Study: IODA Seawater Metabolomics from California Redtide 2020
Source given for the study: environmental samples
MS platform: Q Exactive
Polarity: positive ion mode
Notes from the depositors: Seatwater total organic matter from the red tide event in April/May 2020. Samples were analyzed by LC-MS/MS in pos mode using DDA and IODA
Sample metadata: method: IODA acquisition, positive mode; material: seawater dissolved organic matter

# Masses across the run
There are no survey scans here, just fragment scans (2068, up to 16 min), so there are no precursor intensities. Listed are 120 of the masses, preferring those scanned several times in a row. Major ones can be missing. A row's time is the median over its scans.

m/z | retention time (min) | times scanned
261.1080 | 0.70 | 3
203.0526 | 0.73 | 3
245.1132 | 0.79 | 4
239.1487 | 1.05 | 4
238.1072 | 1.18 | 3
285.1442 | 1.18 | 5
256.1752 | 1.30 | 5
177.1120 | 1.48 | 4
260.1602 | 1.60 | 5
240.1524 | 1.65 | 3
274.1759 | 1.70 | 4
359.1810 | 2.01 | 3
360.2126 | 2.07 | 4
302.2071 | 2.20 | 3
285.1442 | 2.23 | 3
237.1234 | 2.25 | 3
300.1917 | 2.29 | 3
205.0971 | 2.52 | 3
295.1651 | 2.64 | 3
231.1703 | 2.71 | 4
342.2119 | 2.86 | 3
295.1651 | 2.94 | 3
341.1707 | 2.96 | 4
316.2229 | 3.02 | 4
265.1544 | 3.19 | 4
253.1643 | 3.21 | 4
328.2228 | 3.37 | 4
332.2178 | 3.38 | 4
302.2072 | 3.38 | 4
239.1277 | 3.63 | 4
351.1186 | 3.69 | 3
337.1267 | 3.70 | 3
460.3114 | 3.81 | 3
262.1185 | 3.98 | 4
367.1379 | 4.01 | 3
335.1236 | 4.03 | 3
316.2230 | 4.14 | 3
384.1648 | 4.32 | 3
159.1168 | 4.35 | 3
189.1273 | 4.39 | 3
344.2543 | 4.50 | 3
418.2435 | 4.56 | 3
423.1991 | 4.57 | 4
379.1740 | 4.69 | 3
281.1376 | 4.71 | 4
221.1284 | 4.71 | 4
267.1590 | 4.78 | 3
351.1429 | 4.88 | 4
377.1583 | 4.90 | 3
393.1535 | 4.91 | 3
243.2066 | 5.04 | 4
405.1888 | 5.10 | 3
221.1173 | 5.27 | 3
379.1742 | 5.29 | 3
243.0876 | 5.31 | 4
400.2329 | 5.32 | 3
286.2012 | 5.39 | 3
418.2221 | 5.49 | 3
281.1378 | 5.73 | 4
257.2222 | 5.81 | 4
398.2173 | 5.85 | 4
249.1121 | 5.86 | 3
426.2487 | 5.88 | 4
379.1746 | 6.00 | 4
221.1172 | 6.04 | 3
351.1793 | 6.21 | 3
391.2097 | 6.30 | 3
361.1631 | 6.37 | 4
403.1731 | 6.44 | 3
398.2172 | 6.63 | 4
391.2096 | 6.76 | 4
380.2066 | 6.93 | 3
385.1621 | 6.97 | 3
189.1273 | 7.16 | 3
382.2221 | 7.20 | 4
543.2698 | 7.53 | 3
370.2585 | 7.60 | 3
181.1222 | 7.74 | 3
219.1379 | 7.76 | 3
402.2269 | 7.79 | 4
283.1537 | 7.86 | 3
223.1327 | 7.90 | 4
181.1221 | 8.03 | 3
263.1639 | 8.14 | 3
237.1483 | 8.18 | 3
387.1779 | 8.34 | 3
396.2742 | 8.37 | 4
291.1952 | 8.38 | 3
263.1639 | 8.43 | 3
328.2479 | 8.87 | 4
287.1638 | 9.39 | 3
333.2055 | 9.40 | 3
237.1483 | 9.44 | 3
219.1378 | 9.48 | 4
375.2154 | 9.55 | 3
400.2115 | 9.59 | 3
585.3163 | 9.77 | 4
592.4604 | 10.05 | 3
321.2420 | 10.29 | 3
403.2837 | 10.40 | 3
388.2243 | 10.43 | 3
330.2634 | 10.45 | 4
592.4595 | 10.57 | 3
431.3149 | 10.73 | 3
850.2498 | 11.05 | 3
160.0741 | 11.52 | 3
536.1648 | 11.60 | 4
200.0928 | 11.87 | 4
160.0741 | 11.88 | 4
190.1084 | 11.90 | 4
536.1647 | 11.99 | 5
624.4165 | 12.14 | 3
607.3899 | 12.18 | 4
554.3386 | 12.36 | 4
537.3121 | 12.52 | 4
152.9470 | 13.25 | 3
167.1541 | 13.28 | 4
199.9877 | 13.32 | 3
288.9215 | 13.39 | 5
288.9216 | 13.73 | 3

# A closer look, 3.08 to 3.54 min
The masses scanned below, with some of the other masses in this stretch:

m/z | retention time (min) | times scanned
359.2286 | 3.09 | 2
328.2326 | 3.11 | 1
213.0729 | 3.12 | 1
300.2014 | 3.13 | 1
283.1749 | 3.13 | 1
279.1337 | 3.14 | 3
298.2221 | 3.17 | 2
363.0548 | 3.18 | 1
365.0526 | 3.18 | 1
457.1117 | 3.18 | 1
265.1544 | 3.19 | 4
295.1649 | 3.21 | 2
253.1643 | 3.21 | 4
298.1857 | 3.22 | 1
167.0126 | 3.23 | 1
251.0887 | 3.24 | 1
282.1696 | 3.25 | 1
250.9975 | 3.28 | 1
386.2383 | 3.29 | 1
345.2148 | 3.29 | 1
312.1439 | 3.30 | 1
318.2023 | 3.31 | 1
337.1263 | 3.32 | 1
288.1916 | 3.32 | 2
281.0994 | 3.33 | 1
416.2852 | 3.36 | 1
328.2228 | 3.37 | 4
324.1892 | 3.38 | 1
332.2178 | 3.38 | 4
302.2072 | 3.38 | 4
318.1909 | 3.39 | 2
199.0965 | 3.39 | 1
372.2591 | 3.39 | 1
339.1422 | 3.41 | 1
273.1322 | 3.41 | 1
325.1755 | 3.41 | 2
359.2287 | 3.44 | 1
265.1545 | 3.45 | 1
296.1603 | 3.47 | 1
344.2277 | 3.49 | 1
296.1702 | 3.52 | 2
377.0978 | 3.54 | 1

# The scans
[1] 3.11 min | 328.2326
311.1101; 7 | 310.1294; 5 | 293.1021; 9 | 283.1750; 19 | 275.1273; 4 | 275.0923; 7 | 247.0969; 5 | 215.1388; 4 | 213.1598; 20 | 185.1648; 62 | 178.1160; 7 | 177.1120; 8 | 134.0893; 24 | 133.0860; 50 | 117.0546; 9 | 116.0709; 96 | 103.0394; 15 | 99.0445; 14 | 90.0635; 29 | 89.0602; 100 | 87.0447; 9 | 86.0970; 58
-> Best ion formula, uncertain: C14H34NO7+. Likely class: Organooxygen compounds. A better scan would help confirm this.
Peak formulas, by exact mass:
- 283.1750 C12H27O7+
- 177.1120 C8H17O4+
- 117.0546 C5H9O3+
- 103.0394 C4H7O3+
- 99.0445 C5H7O2+
- 89.0602 C4H9O2+
- 87.0447 C4H7O2+

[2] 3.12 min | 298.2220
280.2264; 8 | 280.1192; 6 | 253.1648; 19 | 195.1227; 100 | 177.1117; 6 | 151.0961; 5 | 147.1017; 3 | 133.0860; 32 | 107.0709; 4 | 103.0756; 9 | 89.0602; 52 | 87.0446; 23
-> Best ion formula, uncertain: C13H32NO6+.
Peak formulas, by exact mass:
- 253.1648 C11H25O6+
- 195.1227 C8H19O5+
- 151.0961 C6H15O4+
- 103.0756 C5H11O2+
- 89.0602 C4H9O2+
- 87.0446 C4H7O2+

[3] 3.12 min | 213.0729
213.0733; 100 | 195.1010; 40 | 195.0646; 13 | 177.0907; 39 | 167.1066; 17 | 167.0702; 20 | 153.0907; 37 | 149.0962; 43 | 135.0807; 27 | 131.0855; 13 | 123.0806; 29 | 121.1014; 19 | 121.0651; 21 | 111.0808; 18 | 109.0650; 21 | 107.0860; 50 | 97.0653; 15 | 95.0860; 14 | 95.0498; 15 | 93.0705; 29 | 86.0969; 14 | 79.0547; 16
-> Small ions: 111.0808 C7H11O+, 97.0653 C6H9O+. Formula: undetermined. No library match.

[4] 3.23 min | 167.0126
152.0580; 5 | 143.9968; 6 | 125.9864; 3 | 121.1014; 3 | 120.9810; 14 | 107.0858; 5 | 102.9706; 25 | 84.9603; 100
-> Reads as inorganic or metal-containing ion.

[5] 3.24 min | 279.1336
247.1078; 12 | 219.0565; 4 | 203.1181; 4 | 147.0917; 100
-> [M+H]+ of C14H18N2O4; best candidate, uncertain: alpha-ribazole, Cc1cc2ncn(C3OC(CO)C(O)C3O)c2cc1C. Likely class: Nucleoside and nucleotide analogues.
Structure candidates for C14H18N2O4 [M+H]+, most likely first:
- 69% alpha-ribazole, Cc1cc2ncn(C3OC(CO)C(O)C3O)c2cc1C
- 31% something else
Peak formulas, by exact mass:
- 247.1078 C13H15N2O3+
- 203.1181 C12H15N2O+
- 147.0917 C9H11N2+

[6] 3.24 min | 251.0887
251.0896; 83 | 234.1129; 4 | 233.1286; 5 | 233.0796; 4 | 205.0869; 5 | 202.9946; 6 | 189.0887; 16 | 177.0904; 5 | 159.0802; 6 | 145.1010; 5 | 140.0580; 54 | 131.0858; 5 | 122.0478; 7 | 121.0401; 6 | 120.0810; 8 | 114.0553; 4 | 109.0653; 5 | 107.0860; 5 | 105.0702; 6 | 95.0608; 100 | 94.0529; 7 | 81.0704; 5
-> Best ion formula, uncertain: C11H16NaO5+. This ion alone may not settle the call. Some main peaks are unassigned, so the spectrum may be mixed.

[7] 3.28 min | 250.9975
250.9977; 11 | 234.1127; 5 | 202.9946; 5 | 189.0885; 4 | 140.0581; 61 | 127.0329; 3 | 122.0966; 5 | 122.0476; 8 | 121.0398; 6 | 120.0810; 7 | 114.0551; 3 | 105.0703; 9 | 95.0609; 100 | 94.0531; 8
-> Small ions: 95.0609 C5H7N2+. Formula candidates: C6H9N2O5P2+, score 0.29. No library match.

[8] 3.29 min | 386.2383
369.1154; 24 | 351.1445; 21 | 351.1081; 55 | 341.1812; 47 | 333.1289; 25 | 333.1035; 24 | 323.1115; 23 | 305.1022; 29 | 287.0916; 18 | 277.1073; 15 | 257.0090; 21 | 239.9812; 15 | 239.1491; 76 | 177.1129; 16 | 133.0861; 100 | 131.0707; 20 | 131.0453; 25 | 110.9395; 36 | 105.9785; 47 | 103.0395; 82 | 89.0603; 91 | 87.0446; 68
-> C16H36NO9+; most likely C16H32O9 as [M+NH4]+. No structure assigned.
Peak formulas, by exact mass:
- 341.1812 C14H29O9+
- 239.1491 C10H23O6+
- 177.1129 C8H17O4+
- 131.0707 C6H11O3+
- 103.0395 C4H7O3+
- 89.0603 C4H9O2+
- 87.0446 C4H7O2+

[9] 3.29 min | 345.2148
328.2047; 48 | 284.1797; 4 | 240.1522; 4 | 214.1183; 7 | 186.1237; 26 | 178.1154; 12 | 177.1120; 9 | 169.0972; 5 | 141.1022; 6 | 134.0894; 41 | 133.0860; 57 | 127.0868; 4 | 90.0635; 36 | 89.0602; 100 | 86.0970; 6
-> Small ions: 169.0972 C8H13N2O2+, 141.1022 C7H13N2O+, 89.0602 C4H9O2+, 86.0970 C5H12N+. Often a marker: 89.0602 (polyethylene glycol unit); isomers are possible. Formula: undetermined. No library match.

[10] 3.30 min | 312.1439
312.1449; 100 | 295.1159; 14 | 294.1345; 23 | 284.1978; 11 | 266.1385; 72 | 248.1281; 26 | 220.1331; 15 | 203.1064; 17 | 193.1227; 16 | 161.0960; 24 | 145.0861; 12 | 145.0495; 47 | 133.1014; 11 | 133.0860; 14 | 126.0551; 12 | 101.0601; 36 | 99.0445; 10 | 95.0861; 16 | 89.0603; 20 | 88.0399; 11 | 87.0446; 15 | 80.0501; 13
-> Tentatively Domoic acid, CC(=CC=CC(C)C(=O)O)C1CNC(C(=O)O)C1CC(=O)O or a related isomer (C15H21NO6, [M+H]+).
Structure candidates for C15H21NO6 [M+H]+, most likely first:
- 10% Domoic acid, CC(=CC=CC(C)C(=O)O)C1CNC(C(=O)O)C1CC(=O)O
- 90% something else
Peak formulas, by exact mass:
- 312.1449 precursor
- 294.1345 C15H20NO5+
- 266.1385 C14H20NO4+
- 248.1281 C14H18NO3+
- 220.1331 C13H18NO2+
- 203.1064 C13H15O2+
- 193.1227 C12H17O2+
- 161.0960 C11H13O+
- 145.0495 C6H9O4+
- 126.0551 C6H8NO2+
- 101.0601 C5H9O2+
- 99.0445 C5H7O2+
- 95.0861 C7H11+
- 89.0603 C4H9O2+
- 88.0399 C3H6NO2+
- 87.0446 C4H7O2+
- 80.0501 C5H6N+

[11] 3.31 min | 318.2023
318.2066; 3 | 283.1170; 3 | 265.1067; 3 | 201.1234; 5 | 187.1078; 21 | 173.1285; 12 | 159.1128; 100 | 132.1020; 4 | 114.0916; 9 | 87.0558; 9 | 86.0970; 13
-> C14H28N3O5+; most likely C14H27N3O5 as [M+H]+. No structure assigned. Likely class: Carboxylic acids and derivatives.
Structure candidates for C14H27N3O5 [M+H]+, most likely first:
- 25% Ser-Val-Leu, CC(C)CC(NC(=O)C(NC(=O)C(N)CO)C(C)C)C(=O)O
- 12% Ser-Val-Ile, CCC(C)C(NC(=O)C(NC(=O)C(N)CO)C(C)C)C(=O)O
- 63% something else
Peak formulas, by exact mass:
- 201.1234 C9H17N2O3+
- 187.1078 C8H15N2O3+
- 173.1285 C8H17N2O2+
- 159.1128 C7H15N2O2+
- 132.1020 C6H14NO2+
- 114.0916 C6H12NO+
- 87.0558 C3H7N2O+
- 86.0970 C5H12N+

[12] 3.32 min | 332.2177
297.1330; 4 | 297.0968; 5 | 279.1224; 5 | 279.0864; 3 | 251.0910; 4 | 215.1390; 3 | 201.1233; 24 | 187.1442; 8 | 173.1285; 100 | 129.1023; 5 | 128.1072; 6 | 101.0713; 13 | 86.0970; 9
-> C15H30N3O5+; most likely C15H29N3O5 as [M+H]+. No structure assigned.
Structure candidates for C15H29N3O5 [M+H]+, most likely first:
- 21% Thr-Val-Leu, CC(C)CC(NC(=O)C(NC(=O)C(N)C(C)O)C(C)C)C(=O)O
- 9% Thr-Val-Ile, CCC(C)C(NC(=O)C(NC(=O)C(N)C(C)O)C(C)C)C(=O)O
- 70% something else
Peak formulas, by exact mass:
- 201.1233 C9H17N2O3+
- 187.1442 C9H19N2O2+
- 173.1285 C8H17N2O2+
- 129.1023 C6H13N2O+
- 128.1072 C7H14NO+
- 101.0713 C4H9N2O+
- 86.0970 C5H12N+

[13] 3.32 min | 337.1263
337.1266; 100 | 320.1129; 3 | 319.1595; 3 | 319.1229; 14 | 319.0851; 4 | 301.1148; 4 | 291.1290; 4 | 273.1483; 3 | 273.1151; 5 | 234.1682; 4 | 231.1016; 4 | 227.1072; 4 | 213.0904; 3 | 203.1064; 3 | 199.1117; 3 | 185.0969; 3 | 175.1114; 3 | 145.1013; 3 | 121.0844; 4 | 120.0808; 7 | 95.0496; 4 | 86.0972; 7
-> Small ions: 120.0808 C8H10N+, 95.0496 C6H7O+. Often a marker: 120.0808 (phenylalanine immonium); isomers are possible. Formula: undetermined. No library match.

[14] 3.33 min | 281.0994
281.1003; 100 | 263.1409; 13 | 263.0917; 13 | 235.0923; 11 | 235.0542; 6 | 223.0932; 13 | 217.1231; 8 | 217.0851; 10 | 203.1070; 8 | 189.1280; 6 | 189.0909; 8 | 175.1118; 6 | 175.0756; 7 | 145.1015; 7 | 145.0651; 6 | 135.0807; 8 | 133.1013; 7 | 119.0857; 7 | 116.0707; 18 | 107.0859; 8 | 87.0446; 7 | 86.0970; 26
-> Losses from the precursor: CH2O2 + H2O to 217.0851. Small ions: 119.0857 C9H11+, 116.0707 C5H10NO2+, 107.0859 C8H11+, 87.0446 C4H7O2+. Formula: undetermined. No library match.

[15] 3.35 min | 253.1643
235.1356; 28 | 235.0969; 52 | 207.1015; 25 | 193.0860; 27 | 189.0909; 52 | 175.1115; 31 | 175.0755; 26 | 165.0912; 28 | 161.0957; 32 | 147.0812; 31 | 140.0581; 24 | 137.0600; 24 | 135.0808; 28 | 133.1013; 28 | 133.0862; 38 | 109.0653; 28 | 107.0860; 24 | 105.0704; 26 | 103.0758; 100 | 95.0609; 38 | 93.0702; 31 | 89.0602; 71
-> C11H25O6+; most likely C11H24O6 as [M+H]+. No structure assigned.
Peak formulas, by exact mass:
- 165.0912 C10H13O2+
- 137.0600 C8H9O2+
- 109.0653 C7H9O+
- 107.0860 C8H11+
- 105.0704 C8H9+
- 103.0758 C5H11O2+
- 93.0702 C7H9+
- 89.0602 C4H9O2+

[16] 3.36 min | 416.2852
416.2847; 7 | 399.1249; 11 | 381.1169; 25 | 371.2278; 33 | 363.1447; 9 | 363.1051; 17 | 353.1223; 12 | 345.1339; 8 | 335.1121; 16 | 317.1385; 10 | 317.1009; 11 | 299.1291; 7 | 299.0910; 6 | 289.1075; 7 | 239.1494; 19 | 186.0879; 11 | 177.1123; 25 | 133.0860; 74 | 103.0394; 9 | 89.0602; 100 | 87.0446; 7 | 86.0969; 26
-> Best ion formula, uncertain: C18H42NO9+. Likely class: Organooxygen compounds. A better scan would help confirm this.
Peak formulas, by exact mass:
- 416.2847 precursor
- 371.2278 C16H35O9+
- 239.1494 C10H23O6+
- 177.1123 C8H17O4+
- 103.0394 C4H7O3+
- 89.0602 C4H9O2+
- 87.0446 C4H7O2+

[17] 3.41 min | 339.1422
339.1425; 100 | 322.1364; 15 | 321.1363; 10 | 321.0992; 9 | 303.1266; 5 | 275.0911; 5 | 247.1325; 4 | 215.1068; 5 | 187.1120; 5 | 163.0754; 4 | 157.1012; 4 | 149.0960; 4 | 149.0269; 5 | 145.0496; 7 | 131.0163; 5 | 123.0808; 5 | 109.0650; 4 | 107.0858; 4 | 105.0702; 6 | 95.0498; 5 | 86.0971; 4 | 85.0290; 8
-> Small ions: 157.1012 C12H13+, 149.0960 C10H13O+, 145.0496 C6H9O4+, 123.0808 C8H11O+, 109.0650 C7H9O+, 107.0858 C8H11+, 105.0702 C8H9+, 95.0498 C6H7O+, 86.0971 C5H12N+, 85.0290 C4H5O2+. Often a marker: 86.0971 (leucine or isoleucine immonium); isomers are possible. Formula: undetermined. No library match.

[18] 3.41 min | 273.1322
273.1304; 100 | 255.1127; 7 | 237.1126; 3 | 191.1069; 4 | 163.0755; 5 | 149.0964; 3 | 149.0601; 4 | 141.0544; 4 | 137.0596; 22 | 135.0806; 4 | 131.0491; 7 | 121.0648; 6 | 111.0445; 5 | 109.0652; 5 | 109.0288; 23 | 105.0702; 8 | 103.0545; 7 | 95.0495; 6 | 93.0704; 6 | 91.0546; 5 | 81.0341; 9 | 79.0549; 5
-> Losses from the precursor: 2 H2O to 237.1126, C6H12O6 to 93.0704. Small ions: 149.0964 C10H13O+, 141.0544 C7H9O3+, 121.0648 C8H9O+, 111.0445 C6H7O2+, 109.0652 C7H9O+, 109.0288 C6H5O2+, 105.0702 C8H9+, 103.0545 C8H7+, 95.0495 C6H7O+, 93.0704 C7H9+, 91.0546 C7H7+, 81.0341 C5H5O+, 79.0549 C6H7+. Often a marker: 91.0546 (benzyl or tropylium); isomers are possible. Formula: undetermined. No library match.

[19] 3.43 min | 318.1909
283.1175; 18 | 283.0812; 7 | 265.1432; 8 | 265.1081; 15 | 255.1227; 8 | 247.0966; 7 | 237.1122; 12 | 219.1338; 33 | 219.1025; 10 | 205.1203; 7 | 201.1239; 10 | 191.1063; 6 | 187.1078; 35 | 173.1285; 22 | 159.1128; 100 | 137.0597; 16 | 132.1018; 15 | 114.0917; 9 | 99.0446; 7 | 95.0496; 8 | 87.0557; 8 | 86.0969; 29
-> Best ion formula, uncertain: C16H24N5O2+. The call may need more than this one scan.
Peak formulas, by exact mass:
- 191.1063 C12H15O2+
- 173.1285 C8H17N2O2+
- 159.1128 C7H15N2O2+
- 137.0597 C8H9O2+
- 132.1018 C6H14NO2+
- 114.0917 C6H12NO+
- 99.0446 C5H7O2+
- 95.0496 C6H7O+
- 87.0557 C3H7N2O+
- 86.0969 C5H12N+

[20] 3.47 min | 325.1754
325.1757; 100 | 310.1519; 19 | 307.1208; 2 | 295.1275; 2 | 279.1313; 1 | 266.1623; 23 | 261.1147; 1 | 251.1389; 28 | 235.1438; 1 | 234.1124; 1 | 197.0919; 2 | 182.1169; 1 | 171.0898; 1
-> Best ion formula, uncertain: C16H25N2O5+.
Peak formulas, by exact mass:
- 325.1757 precursor
- 310.1519 C15H22N2O5+•
- 266.1623 C14H22N2O3+•
- 251.1389 C13H19N2O3+
- 234.1124 C13H16NO3+
- 197.0919 C9H13N2O3+
- 182.1169 C10H16NO2+

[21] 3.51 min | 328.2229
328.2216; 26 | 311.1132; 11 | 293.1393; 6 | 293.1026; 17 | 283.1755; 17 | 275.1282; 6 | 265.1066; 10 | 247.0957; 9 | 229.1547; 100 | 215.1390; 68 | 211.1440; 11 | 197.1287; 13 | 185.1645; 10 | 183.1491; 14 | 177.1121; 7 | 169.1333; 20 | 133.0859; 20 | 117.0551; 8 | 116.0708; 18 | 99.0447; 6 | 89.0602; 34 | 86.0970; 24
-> C16H30N3O4+; most likely C16H29N3O4 as [M+H]+. No structure assigned.
Structure candidates for C16H29N3O4 [M+H]+, most likely first:
- 15% Diprotin B, CC(C)CC(NC(=O)C1CCCN1C(=O)C(N)C(C)C)C(=O)O
- 3% Ile-Pro-Val, CCC(C)C(N)C(=O)N1CCCC1C(=O)NC(C(=O)O)C(C)C
- 3% CCC(C)C(NC(=O)C1CCCN1C(=O)C(N)C(C)C)C(=O)O
- 79% something else
Peak formulas, by exact mass:
- 328.2216 precursor
- 229.1547 C11H21N2O3+
- 215.1390 C10H19N2O3+
- 211.1440 C11H19N2O2+
- 197.1287 C10H17N2O2+
- 185.1645 C10H21N2O+
- 183.1491 C10H19N2O+
- 169.1333 C9H17N2O+
- 117.0551 C5H9O3+
- 116.0708 C5H10NO2+
- 99.0447 C5H7O2+
- 86.0970 C5H12N+

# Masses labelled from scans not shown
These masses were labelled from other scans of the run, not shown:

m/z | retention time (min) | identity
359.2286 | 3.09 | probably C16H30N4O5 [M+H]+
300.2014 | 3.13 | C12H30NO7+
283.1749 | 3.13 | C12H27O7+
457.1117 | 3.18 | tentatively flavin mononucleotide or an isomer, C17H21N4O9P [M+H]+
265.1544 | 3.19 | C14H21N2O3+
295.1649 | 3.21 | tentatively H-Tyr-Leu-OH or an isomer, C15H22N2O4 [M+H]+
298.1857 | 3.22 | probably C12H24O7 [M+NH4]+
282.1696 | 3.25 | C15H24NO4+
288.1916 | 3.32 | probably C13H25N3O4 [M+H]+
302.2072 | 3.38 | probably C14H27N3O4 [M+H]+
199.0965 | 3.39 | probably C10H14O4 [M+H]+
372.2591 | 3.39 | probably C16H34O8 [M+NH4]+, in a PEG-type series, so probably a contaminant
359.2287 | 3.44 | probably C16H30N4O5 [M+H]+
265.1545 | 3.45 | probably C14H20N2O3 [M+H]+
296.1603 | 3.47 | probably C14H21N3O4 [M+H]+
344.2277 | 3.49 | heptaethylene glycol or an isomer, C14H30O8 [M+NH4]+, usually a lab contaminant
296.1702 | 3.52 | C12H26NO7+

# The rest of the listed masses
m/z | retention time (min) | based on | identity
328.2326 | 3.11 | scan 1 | tentatively C14H34NO7+, in a PEG-type series, so probably a contaminant
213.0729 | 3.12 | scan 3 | no label
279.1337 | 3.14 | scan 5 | tentatively alpha-ribazole, C14H18N2O4 [M+H]+
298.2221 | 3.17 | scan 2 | tentatively C13H32NO6+
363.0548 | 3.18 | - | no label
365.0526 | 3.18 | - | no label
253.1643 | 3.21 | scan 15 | probably C11H24O6 [M+H]+
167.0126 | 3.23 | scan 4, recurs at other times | probably an inorganic or metal-containing ion (perhaps background, or a peak's tail)
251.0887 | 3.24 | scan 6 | tentatively C11H16NaO5+ (the spectrum may be mixed)
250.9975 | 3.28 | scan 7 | no label
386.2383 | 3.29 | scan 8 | probably C16H32O9 [M+NH4]+
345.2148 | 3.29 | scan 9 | no label
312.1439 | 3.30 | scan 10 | tentatively Domoic acid or an isomer, C15H21NO6 [M+H]+
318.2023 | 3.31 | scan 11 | probably C14H27N3O5 [M+H]+
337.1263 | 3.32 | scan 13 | no label
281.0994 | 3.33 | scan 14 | no label
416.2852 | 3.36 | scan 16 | tentatively C18H42NO9+, in a PEG-type series, so probably a contaminant
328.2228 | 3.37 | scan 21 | probably C16H29N3O4 [M+H]+
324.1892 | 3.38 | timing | probably [M+Na]+ of the molecule that gives 302.2072 (C14H27N3O4)
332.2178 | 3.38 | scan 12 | probably C15H29N3O5 [M+H]+
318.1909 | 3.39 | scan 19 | tentatively C16H24N5O2+
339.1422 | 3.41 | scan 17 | no label
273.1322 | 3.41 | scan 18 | no label
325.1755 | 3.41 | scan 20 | tentatively C16H25N2O5+
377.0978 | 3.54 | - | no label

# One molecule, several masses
- At 3.38 min, 2 masses probably come from one molecule, C14H27N3O4: 302.2072 [M+H]+ and 324.1892 [M+Na]+.